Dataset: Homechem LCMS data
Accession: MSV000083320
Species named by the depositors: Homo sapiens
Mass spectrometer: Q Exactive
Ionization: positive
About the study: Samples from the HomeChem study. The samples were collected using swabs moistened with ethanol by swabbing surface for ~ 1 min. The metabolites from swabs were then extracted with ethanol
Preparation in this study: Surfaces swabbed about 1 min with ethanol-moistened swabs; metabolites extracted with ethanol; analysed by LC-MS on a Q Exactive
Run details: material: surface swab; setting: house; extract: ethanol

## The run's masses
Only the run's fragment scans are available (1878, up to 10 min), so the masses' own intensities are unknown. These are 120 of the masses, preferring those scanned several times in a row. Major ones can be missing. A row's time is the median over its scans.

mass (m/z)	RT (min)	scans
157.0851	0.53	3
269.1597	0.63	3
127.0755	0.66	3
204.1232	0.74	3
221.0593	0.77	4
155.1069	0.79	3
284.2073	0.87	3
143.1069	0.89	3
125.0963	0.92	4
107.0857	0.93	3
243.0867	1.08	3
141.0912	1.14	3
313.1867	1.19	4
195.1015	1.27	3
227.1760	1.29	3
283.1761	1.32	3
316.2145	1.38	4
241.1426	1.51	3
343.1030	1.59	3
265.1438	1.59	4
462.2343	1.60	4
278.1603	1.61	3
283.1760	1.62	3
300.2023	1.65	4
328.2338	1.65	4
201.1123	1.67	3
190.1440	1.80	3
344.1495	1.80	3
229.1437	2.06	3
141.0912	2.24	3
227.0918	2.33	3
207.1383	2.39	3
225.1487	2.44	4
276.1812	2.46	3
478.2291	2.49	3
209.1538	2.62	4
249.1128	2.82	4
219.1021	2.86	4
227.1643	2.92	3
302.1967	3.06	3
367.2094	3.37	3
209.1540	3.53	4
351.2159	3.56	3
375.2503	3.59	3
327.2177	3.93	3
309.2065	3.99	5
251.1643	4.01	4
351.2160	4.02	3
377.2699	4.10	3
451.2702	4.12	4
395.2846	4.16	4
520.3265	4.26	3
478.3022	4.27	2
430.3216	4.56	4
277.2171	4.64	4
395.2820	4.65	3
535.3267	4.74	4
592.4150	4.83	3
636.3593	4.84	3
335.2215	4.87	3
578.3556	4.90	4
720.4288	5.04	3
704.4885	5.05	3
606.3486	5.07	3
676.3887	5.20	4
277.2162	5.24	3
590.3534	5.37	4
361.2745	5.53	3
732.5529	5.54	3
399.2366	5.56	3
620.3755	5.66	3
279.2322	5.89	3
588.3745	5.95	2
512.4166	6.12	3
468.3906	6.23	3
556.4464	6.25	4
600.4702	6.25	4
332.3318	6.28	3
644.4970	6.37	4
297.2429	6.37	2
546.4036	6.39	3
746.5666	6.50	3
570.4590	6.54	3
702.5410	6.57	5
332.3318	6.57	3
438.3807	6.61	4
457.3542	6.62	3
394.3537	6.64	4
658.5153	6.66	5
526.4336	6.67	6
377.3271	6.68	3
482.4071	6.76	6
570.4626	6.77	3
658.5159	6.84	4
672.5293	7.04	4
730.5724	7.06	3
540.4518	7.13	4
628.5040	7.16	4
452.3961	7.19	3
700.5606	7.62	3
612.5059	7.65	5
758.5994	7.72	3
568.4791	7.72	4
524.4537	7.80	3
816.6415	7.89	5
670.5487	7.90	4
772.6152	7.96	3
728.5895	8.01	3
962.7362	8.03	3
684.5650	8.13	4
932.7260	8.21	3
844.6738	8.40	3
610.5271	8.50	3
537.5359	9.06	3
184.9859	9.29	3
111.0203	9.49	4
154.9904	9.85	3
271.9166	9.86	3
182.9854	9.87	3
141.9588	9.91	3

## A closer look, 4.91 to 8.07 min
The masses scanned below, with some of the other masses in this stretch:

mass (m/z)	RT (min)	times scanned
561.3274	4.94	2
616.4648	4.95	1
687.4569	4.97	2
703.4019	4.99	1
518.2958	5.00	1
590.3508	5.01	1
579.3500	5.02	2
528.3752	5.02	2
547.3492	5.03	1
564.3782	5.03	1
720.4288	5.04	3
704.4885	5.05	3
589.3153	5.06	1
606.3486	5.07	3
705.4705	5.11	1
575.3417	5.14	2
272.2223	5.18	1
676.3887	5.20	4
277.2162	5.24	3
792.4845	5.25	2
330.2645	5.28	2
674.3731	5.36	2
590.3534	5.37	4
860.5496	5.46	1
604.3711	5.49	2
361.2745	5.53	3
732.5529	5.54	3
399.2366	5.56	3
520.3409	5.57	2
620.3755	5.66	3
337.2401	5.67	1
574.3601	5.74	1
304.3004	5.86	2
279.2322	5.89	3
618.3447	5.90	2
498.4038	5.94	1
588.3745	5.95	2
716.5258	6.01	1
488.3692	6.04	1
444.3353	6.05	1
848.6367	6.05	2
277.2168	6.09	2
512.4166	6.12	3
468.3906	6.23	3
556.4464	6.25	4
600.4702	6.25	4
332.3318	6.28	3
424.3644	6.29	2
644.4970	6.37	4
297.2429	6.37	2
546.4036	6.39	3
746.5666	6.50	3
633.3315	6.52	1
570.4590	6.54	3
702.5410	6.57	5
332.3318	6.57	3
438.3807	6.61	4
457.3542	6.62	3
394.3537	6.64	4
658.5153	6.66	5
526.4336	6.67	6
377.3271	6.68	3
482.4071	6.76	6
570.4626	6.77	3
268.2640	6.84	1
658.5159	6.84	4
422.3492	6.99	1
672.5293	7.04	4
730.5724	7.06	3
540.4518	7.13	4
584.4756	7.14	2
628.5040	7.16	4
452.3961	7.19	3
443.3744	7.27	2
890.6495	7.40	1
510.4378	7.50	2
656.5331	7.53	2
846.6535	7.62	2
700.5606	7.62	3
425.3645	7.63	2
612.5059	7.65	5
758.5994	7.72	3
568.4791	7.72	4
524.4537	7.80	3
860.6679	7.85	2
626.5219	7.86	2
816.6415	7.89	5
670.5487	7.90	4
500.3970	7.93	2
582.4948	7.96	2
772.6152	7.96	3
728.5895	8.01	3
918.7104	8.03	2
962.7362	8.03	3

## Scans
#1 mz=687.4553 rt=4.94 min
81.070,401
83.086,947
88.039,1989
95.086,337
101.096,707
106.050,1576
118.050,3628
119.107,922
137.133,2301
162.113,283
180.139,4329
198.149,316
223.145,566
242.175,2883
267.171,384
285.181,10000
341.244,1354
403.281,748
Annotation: Fragment formulas: 285.181 C14H25N2O4+, 180.139 C11H18NO+. Ion C34H63N4O10+, likely [M+H]+ of C34H62N4O10; structure open. Likely class: Carboxylic acids and derivatives.
Ranked candidates for C34H62N4O10 [M+H]+:
- CC1(C)CC(NC(=O)OCCCCCCOC(=O)NC2CC(C)(C)CC(C)(CNC(=O)OCCO)C2)CC(C)(CNC(=O)OCCO)C1 (in silico) (0.15)
- CC1(C)CC(NC(=O)OCCO)CC(C)(CNC(=O)OCCCCCCOC(=O)NCC2(C)CC(NC(=O)OCCO)CC(C)(C)C2)C1 (in silico) (0.03)
- other (0.82)

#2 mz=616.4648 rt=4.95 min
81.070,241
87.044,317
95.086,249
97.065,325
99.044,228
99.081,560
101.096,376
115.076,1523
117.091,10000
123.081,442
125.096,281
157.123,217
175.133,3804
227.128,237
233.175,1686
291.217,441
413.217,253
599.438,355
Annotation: Peaks explained: 233.175 C12H25O4+, 175.133 C9H19O3+, 117.091 C6H13O2+, 115.076 C6H11O2+. Tentatively PPG (10), CC(O)COC(C)COC(C)COC(C)COC(C)COC(C)COC(C)COC(C)COC(C)COC(C)CO (C30H62O11, [M+NH4]+).
Ranked candidates for C30H62O11 [M+NH4]+:
- PPG (10), CC(O)COC(C)COC(C)COC(C)COC(C)COC(C)COC(C)COC(C)COC(C)COC(C)CO (0.68)
- CC(O)COC(C)COC(C)COC(C)COC(C)COCC(C)OCC(C)OCC(C)OCC(C)OCC(C)O (0.07)
- other (0.25)

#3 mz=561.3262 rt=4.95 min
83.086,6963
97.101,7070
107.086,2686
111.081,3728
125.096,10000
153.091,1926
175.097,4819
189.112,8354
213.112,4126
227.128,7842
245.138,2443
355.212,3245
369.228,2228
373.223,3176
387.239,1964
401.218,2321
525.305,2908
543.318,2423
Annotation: Peaks explained: 189.112 C9H17O4+, 125.096 C8H13O+. Tentative composition C28H49O11+.

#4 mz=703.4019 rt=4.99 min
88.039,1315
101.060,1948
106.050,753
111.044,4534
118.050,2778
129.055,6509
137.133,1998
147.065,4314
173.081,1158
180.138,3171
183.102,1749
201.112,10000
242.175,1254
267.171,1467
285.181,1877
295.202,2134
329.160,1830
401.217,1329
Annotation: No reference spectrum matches. Candidate ion formulas, none certain: C34H59N2O13+, score 0.39. Low-mass fragments fit 137.133 C10H17+, 129.055 C6H9O3+, 118.050 C4H8NO3+, 111.044 C6H7O2+, 101.060 C5H9O2+.

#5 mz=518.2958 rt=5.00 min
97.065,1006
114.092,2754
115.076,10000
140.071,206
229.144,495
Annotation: Tentative composition C23H45NNaO10+. This ion alone may not settle the call.

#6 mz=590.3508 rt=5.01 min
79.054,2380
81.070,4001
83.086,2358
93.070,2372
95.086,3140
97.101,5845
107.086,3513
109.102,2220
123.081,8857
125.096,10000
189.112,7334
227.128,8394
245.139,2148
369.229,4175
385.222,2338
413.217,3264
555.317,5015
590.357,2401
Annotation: Peaks explained: 555.317 C29H47O10+, 227.128 C12H19O4+, 189.112 C9H17O4+, 125.096 C8H13O+, 123.081 C8H11O+, 97.101 C7H13+. Tentative composition C29H52NO11+.

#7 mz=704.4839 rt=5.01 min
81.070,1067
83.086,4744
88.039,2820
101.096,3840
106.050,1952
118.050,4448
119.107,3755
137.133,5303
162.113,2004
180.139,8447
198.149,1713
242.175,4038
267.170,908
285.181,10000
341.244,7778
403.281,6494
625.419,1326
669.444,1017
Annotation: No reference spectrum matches. Candidate ion formulas, none certain: C39H66N3O8+, score 0.11. Low-mass fragments fit 137.133 C10H17+, 119.107 C6H15O2+, 118.050 C4H8NO3+, 101.096 C6H13O+, 83.086 C6H11+.

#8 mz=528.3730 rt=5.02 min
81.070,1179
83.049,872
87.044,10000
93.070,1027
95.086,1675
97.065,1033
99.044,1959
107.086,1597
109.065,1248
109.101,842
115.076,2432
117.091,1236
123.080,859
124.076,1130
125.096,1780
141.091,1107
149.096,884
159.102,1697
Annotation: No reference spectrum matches. Candidate ion formulas, none certain: C29H54NO5S+, score 0.52; C25H54NO10+, score 0.09. Assuming C29H54NO5S+: assigned ions: 115.076 C6H11O2+, 99.044 C5H7O2+, 87.044 C4H7O2+.

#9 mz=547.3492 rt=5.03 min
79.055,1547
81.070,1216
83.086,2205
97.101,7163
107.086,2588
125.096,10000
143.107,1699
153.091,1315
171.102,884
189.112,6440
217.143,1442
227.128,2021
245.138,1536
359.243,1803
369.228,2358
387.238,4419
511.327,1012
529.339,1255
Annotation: Fragment formulas: 189.112 C9H17O4+, 125.096 C8H13O+, 97.101 C7H13+. Ion C28H51O10+, likely [M+H]+ of C28H50O10; structure open.

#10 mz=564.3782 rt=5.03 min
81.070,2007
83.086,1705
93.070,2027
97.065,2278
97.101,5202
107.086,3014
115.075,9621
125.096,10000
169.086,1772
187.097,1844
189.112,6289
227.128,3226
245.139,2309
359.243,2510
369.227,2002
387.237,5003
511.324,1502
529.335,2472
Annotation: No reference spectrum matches. No formula scored well. Low-mass fragments fit 125.096 C8H13O+, 115.075 C6H11O2+, 107.086 C8H11+, 97.101 C7H13+, 97.065 C6H9O+.

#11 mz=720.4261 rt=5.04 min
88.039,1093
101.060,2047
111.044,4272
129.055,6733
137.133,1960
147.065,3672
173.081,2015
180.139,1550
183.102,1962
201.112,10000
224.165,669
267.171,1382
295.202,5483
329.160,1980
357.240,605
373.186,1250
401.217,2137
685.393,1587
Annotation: Peaks explained: 295.202 C16H27N2O3+, 201.112 C10H17O4+, 129.055 C6H9O3+. Tentative composition C34H62N3O13+.

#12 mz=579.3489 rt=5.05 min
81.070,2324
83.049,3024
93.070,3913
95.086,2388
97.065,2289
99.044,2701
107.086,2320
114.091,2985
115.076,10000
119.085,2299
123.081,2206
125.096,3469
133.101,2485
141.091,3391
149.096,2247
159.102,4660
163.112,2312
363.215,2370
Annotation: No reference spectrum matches. Candidate ion formulas, none certain: C27H51N2O11+, score 0.23. Low-mass fragments fit 159.102 C8H15O3+, 141.091 C8H13O2+, 125.096 C8H13O+, 115.076 C6H11O2+, 93.070 C7H9+.

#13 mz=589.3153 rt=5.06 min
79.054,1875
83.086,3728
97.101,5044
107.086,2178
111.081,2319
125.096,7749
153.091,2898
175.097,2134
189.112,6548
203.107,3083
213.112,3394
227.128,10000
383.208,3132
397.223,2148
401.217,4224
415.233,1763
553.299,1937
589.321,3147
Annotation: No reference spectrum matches. Candidate ion formulas, none certain: C29H50O10P+, score 0.45; C31H45N2O9+, score 0.08. Low-mass fragments fit 125.096 C8H13O+, 111.081 C7H11O+, 107.086 C8H11+, 97.101 C7H13+, 83.086 C6H11+.

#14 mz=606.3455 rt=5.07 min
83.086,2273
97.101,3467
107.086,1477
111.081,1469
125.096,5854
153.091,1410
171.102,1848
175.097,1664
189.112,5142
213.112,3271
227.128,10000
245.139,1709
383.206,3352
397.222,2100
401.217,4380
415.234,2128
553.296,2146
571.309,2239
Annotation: Fragment formulas: 227.128 C12H19O4+, 189.112 C9H17O4+, 125.096 C8H13O+. Tentative composition C29H52NO12+.

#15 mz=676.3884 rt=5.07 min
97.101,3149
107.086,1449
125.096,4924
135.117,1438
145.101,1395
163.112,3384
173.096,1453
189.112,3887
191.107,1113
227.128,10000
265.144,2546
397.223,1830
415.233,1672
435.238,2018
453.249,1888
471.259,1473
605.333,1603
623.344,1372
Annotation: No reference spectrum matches. Candidate ion formulas, none certain: C33H58NO13+, score 0.09. Low-mass fragments fit 163.112 C11H15O+, 135.117 C10H15+, 125.096 C8H13O+, 107.086 C8H11+, 97.101 C7H13+.

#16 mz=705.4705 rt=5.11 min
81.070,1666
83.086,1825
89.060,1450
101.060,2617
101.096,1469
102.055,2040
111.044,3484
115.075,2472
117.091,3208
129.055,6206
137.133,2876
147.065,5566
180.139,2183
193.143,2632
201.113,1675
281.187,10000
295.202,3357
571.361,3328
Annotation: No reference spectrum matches. Candidate ion formulas, none certain: C39H65N2O9+, score 0.21. Low-mass fragments fit 147.065 C6H11O4+, 137.133 C10H17+, 129.055 C6H9O3+, 117.091 C6H13O2+, 111.044 C6H7O2+.

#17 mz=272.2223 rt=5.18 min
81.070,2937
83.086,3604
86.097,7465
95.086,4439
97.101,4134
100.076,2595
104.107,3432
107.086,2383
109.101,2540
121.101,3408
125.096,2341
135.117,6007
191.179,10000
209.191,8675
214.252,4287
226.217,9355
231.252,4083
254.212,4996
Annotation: Assigned ions: 226.217 C14H28NO+, 191.179 C14H23+. The ion is C15H30NO3+.

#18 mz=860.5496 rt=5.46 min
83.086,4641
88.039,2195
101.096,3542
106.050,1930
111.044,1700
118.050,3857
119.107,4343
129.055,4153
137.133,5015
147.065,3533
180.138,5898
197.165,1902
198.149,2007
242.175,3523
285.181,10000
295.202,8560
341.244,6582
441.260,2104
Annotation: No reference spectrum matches. No formula scored well. Low-mass fragments fit 137.133 C10H17+, 129.055 C6H9O3+, 119.107 C6H15O2+, 118.050 C4H8NO3+, 83.086 C6H11+.

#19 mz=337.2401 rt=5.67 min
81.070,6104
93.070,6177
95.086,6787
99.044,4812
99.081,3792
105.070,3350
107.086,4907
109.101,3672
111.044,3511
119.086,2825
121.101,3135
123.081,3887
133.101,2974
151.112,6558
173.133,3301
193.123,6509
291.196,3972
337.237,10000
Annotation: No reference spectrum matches. No formula scored well. Low-mass fragments fit 107.086 C8H11+, 99.044 C5H7O2+, 95.086 C7H11+, 93.070 C7H9+, 81.070 C6H9+.

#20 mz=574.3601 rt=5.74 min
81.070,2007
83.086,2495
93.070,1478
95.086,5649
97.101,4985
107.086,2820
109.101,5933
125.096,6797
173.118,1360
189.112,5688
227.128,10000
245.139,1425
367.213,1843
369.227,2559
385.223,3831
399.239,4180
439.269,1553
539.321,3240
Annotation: Tentative composition C29H52NO10+. This ion alone may not settle the call.

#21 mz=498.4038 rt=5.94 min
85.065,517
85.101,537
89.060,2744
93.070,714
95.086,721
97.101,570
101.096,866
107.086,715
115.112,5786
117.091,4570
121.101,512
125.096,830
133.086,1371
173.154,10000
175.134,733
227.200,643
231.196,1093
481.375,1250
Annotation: Assigned ions: 173.154 C10H21O2+, 117.091 C6H13O2+, 115.112 C7H15O+, 89.060 C4H9O2+. Ion C25H56NO8+, likely [M+NH4]+ of C25H52O8; structure open. Likely class: Organooxygen compounds.
Ranked candidates for C25H52O8 [M+NH4]+:
- CCCCOCC(C)OCC(C)OCC(C)OCC(C)OCC(C)OCC(C)OCC(C)O (0.30)
- CC(C)COC(C)COC(C)COC(C)COC(C)COC(C)COC(C)COC(C)CO (0.05)
- CCCCOC(C)COC(C)COC(C)COC(C)COC(C)COC(C)COC(C)CO (0.04)
- other (0.61)

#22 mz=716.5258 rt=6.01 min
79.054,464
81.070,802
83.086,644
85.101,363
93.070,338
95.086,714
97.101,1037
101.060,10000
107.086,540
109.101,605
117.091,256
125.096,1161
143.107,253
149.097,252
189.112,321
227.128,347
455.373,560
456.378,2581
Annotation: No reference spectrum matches. Candidate ion formulas, none certain: C46H70NO5+, score 0.32. Low-mass fragments fit 125.096 C8H13O+, 101.060 C5H9O2+, 97.101 C7H13+, 95.086 C7H11+, 81.070 C6H9+.

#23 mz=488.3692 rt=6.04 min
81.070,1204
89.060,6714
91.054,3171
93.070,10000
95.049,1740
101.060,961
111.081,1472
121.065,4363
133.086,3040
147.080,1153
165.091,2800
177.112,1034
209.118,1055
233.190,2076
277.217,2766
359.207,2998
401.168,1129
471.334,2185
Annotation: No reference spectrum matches. No formula scored well. Low-mass fragments fit 133.086 C6H13O3+, 121.065 C8H9O+, 93.070 C7H9+, 91.054 C7H7+, 89.060 C4H9O2+.

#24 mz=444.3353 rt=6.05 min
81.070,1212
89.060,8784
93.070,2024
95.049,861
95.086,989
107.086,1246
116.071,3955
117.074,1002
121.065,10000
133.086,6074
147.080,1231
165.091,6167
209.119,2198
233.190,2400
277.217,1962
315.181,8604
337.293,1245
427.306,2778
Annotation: Assigned ions: 427.306 C24H43O6+, 315.181 C16H27O6+, 233.190 C16H25O+, 165.091 C10H13O2+, 121.065 C8H9O+, 93.070 C7H9+. The ion is C24H46NO6+.

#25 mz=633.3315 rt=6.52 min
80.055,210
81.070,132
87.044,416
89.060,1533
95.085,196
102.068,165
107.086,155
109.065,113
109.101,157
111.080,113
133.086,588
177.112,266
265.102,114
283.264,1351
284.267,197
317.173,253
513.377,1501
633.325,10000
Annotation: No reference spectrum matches. No formula scored well. Low-mass fragments fit 133.086 C6H13O3+, 109.101 C8H13+, 95.085 C7H11+, 89.060 C4H9O2+, 87.044 C4H7O2+.

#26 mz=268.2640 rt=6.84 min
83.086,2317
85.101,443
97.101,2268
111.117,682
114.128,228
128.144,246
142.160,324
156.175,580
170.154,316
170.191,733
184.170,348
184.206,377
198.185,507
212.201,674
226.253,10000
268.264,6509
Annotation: Assigned product ions: 226.253 C15H32N+, 170.191 C11H24N+, 97.101 C7H13+, 83.086 C6H11+. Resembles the [M+H]+ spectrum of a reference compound (CCCC1CCC2C(CCC(O)C2C)N1, m/z 212.2009); the precursor differs by +C4H8. That gives C17H33NO ([M+H]+).

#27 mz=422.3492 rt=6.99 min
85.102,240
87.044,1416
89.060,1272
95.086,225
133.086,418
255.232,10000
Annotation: Ion C22H48NO6+, likely [M+NH4]+ of C22H44O6; structure open. Much of the strong signal is not assigned to this ion.

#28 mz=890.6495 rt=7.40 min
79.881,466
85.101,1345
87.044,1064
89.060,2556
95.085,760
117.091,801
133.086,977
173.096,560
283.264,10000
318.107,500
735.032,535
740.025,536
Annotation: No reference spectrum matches. No formula scored well. Low-mass fragments fit 133.086 C6H13O3+, 117.091 C6H13O2+, 89.060 C4H9O2+, 87.044 C4H7O2+, 85.101 C6H13+.

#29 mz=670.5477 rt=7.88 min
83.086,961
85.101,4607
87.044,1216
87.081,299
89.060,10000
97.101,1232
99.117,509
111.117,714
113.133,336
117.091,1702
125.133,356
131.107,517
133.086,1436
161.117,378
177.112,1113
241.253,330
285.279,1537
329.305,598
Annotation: Assigned product ions: 285.279 C18H37O2+, 117.091 C6H13O2+, 97.101 C7H13+, 87.044 C4H7O2+, 85.101 C6H13+, 83.086 C6H11+. Tentatively CCCCCCCCCCCCCCOCC(C)OCC(C)OCC(C)OCCOCCOCCOCCOCCOCCO or a related isomer (C35H72O10, [M+NH4]+). Likely class: Organooxygen compounds.

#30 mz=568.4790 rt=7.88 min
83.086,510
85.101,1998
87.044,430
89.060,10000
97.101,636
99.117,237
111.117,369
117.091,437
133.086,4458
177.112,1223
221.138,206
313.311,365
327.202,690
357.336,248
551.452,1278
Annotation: Assigned ions: 551.452 C30H63O8+, 85.101 C6H13+. Tentatively CCCCCCCCCCCCCCCCOCCOCCOCCOCCOCCOCCOCCO or a related isomer (C30H62O8, [M+NH4]+). Likely class: Organooxygen compounds.

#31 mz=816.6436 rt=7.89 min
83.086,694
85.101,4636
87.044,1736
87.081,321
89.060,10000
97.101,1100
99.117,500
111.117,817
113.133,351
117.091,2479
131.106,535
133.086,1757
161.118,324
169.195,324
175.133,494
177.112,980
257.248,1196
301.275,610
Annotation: Assigned ions: 89.060 C4H9O2+, 85.101 C6H13+. Tentatively CCCCCCCCCCCCCOCCOCCOCCOCCOCCOCCOCCOCCOCCOCCOCCOCCOCCCCC or a related isomer (C42H86O13, [M+NH4]+). Likely class: Organooxygen compounds.

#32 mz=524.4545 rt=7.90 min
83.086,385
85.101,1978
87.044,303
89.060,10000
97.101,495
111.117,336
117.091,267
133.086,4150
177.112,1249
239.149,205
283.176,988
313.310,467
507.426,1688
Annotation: Fragments: 507.426 C28H59O7+, 283.176 C12H27O7+, 85.101 C6H13+. Tentatively CCCCCCCCCCCCCCCCOCCOCCOCCOCCOCCOCCO or a related isomer (C28H58O7, [M+NH4]+). Likely class: Organooxygen compounds.

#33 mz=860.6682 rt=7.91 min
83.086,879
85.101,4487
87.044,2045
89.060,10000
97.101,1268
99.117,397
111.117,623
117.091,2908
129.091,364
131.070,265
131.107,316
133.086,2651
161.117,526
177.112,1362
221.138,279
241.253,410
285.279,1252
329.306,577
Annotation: Tentatively CCCCCCCCCCCCCCCCCCOCCOCCOCCOCCOCCOCCOCCOCCOCCOCCOCCOCCOCCO or a related isomer (C44H90O14, [M+NH4]+). Likely class: Organooxygen compounds.

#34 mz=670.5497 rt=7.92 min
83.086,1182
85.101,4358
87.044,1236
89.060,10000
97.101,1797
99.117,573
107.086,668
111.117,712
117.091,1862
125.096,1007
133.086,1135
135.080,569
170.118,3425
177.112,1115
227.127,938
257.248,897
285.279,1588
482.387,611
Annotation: The ion is C35H76NO10+. Likely class: Organooxygen compounds. A better scan would help confirm this.

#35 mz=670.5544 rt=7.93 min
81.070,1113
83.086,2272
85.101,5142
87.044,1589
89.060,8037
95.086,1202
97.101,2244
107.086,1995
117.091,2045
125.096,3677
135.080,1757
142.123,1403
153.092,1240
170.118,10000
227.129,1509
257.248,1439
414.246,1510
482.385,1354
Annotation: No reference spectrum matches. Candidate ion formulas, none certain: C39H77NO5P+, score 0.45. Low-mass fragments fit 170.118 C9H16NO2+, 125.096 C8H13O+, 89.060 C4H9O2+, 85.101 C6H13+, 83.086 C6H11+.

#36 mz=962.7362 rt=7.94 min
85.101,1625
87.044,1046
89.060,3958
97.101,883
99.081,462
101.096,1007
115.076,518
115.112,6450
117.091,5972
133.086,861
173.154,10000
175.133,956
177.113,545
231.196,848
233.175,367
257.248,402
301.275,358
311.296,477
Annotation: Peaks explained: 173.154 C10H21O2+, 117.091 C6H13O2+, 115.112 C7H15O+, 89.060 C4H9O2+. Tentative composition C49H104NO16+.

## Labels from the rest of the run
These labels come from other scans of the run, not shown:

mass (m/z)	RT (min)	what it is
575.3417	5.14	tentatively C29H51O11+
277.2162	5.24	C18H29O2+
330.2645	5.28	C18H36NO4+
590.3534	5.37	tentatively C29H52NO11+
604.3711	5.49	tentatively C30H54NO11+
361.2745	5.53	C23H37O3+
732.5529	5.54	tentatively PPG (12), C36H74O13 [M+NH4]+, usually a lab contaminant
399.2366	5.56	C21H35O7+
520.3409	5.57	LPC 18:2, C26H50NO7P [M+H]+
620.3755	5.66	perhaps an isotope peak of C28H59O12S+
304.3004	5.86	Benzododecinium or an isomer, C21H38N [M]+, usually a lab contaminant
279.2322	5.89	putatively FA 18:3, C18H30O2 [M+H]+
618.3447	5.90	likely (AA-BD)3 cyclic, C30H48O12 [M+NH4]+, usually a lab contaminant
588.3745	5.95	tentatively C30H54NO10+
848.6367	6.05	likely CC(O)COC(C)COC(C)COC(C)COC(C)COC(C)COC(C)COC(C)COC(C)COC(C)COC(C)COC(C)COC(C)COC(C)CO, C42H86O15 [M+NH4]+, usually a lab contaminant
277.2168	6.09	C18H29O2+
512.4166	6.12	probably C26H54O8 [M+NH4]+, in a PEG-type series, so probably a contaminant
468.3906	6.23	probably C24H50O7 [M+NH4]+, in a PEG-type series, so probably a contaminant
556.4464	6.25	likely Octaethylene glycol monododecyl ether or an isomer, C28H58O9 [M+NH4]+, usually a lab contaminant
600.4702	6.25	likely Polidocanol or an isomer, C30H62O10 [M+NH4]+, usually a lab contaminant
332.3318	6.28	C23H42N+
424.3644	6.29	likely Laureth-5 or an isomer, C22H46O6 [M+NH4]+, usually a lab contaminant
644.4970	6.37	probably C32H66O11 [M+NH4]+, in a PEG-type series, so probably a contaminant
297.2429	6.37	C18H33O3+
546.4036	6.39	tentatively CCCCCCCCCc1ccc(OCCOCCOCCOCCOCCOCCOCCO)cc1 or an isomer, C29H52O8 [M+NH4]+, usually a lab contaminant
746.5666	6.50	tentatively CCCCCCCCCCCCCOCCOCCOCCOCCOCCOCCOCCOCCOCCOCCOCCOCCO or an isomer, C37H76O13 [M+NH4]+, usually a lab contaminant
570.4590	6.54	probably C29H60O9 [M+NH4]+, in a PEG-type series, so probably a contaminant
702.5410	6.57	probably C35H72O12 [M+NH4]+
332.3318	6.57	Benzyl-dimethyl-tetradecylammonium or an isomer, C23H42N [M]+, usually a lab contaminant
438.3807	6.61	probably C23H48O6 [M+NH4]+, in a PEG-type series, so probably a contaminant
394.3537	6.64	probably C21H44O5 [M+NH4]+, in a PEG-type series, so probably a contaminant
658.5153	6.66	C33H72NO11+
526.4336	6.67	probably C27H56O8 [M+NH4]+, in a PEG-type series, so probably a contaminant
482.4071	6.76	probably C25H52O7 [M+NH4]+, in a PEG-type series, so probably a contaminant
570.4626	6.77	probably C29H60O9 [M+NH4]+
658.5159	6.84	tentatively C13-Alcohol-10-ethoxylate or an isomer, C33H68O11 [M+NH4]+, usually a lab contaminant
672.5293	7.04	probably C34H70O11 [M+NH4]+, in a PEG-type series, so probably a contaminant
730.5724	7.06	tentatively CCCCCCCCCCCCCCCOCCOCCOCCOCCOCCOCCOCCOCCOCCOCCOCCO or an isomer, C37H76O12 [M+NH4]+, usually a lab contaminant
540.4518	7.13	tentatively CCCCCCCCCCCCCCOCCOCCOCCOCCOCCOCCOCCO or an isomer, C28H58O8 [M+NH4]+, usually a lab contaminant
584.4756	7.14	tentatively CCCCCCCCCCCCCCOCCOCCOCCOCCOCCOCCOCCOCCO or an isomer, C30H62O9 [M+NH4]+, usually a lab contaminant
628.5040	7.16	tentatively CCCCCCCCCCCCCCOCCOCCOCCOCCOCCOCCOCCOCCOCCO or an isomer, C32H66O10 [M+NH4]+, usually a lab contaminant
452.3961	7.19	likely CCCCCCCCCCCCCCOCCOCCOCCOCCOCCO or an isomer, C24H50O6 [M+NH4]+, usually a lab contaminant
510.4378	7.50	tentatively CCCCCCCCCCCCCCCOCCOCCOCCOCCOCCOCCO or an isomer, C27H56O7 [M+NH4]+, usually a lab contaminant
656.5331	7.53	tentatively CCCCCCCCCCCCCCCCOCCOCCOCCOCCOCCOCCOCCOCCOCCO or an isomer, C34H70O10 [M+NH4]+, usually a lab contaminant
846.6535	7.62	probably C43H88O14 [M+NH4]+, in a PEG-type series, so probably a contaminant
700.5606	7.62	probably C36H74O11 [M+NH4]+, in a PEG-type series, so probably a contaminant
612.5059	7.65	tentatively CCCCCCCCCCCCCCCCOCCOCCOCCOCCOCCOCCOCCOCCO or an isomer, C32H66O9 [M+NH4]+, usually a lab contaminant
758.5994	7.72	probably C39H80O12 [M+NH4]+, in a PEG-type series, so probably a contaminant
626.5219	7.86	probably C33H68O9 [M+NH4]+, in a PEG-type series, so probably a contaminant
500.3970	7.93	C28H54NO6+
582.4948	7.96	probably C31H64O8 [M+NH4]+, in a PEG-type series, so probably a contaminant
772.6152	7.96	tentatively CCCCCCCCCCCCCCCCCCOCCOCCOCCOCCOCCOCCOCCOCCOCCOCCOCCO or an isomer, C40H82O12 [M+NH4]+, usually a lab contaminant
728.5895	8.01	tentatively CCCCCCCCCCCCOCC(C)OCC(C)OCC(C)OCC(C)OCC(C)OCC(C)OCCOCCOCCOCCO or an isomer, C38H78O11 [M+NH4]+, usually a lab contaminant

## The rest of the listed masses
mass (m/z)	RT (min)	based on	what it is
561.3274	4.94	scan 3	tentatively C28H49O11+
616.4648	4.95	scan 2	tentatively PPG (10), C30H62O11 [M+NH4]+, usually a lab contaminant
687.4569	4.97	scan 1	probably C34H62N4O10 [M+H]+
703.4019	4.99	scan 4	unassigned
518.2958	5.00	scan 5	tentatively C23H45NNaO10+
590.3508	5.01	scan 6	tentatively C29H52NO11+
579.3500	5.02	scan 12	unassigned
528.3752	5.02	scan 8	unassigned
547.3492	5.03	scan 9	probably C28H50O10 [M+H]+
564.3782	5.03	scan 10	unassigned
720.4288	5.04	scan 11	tentatively C34H62N3O13+
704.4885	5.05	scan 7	unassigned
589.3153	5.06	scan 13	unassigned
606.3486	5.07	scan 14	tentatively C29H52NO12+
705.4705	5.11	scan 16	unassigned
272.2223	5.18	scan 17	C15H30NO3+
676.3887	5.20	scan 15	unassigned
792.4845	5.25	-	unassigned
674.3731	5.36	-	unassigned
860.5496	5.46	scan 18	unassigned
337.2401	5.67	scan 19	unassigned
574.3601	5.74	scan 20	tentatively C29H52NO10+
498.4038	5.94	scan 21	probably C25H52O8 [M+NH4]+
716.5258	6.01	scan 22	unassigned
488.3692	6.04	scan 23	unassigned
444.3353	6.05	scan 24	C24H46NO6+
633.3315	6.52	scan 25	unassigned
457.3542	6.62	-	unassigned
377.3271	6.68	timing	probably [M+H]+ of the molecule that gives 394.3537 (C21H44O5), in a PEG-type series, so probably a contaminant
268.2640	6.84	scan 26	probably C17H33NO [M+H]+
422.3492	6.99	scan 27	probably C22H44O6 [M+NH4]+ (the spectrum may be mixed)
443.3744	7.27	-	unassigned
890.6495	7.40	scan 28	unassigned
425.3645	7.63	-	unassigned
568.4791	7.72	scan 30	tentatively CCCCCCCCCCCCCCCCOCCOCCOCCOCCOCCOCCOCCO or an isomer, C30H62O8 [M+NH4]+, usually a lab contaminant
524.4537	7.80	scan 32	tentatively CCCCCCCCCCCCCCCCOCCOCCOCCOCCOCCOCCO or an isomer, C28H58O7 [M+NH4]+, usually a lab contaminant
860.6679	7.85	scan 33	tentatively CCCCCCCCCCCCCCCCCCOCCOCCOCCOCCOCCOCCOCCOCCOCCOCCOCCOCCOCCO or an isomer, C44H90O14 [M+NH4]+, usually a lab contaminant
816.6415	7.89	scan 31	tentatively CCCCCCCCCCCCCOCCOCCOCCOCCOCCOCCOCCOCCOCCOCCOCCOCCOCCCCC or an isomer, C42H86O13 [M+NH4]+, usually a lab contaminant
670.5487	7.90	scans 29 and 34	tentatively CCCCCCCCCCCCCCOCC(C)OCC(C)OCC(C)OCCOCCOCCOCCOCCOCCO or an isomer, C35H72O10 [M+NH4]+, usually a lab contaminant
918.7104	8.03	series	probably an ethoxylated polymer, in a series with steps of C2H4O
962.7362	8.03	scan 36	tentatively C49H104NO16+, in a PEG-type series, so probably a contaminant

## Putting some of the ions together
- At 6.64 min, 2 masses probably come from one molecule, C21H44O5, in a PEG-type series, so probably a contaminant: 394.3537 [M+NH4]+ and 377.3271 [M+H]+.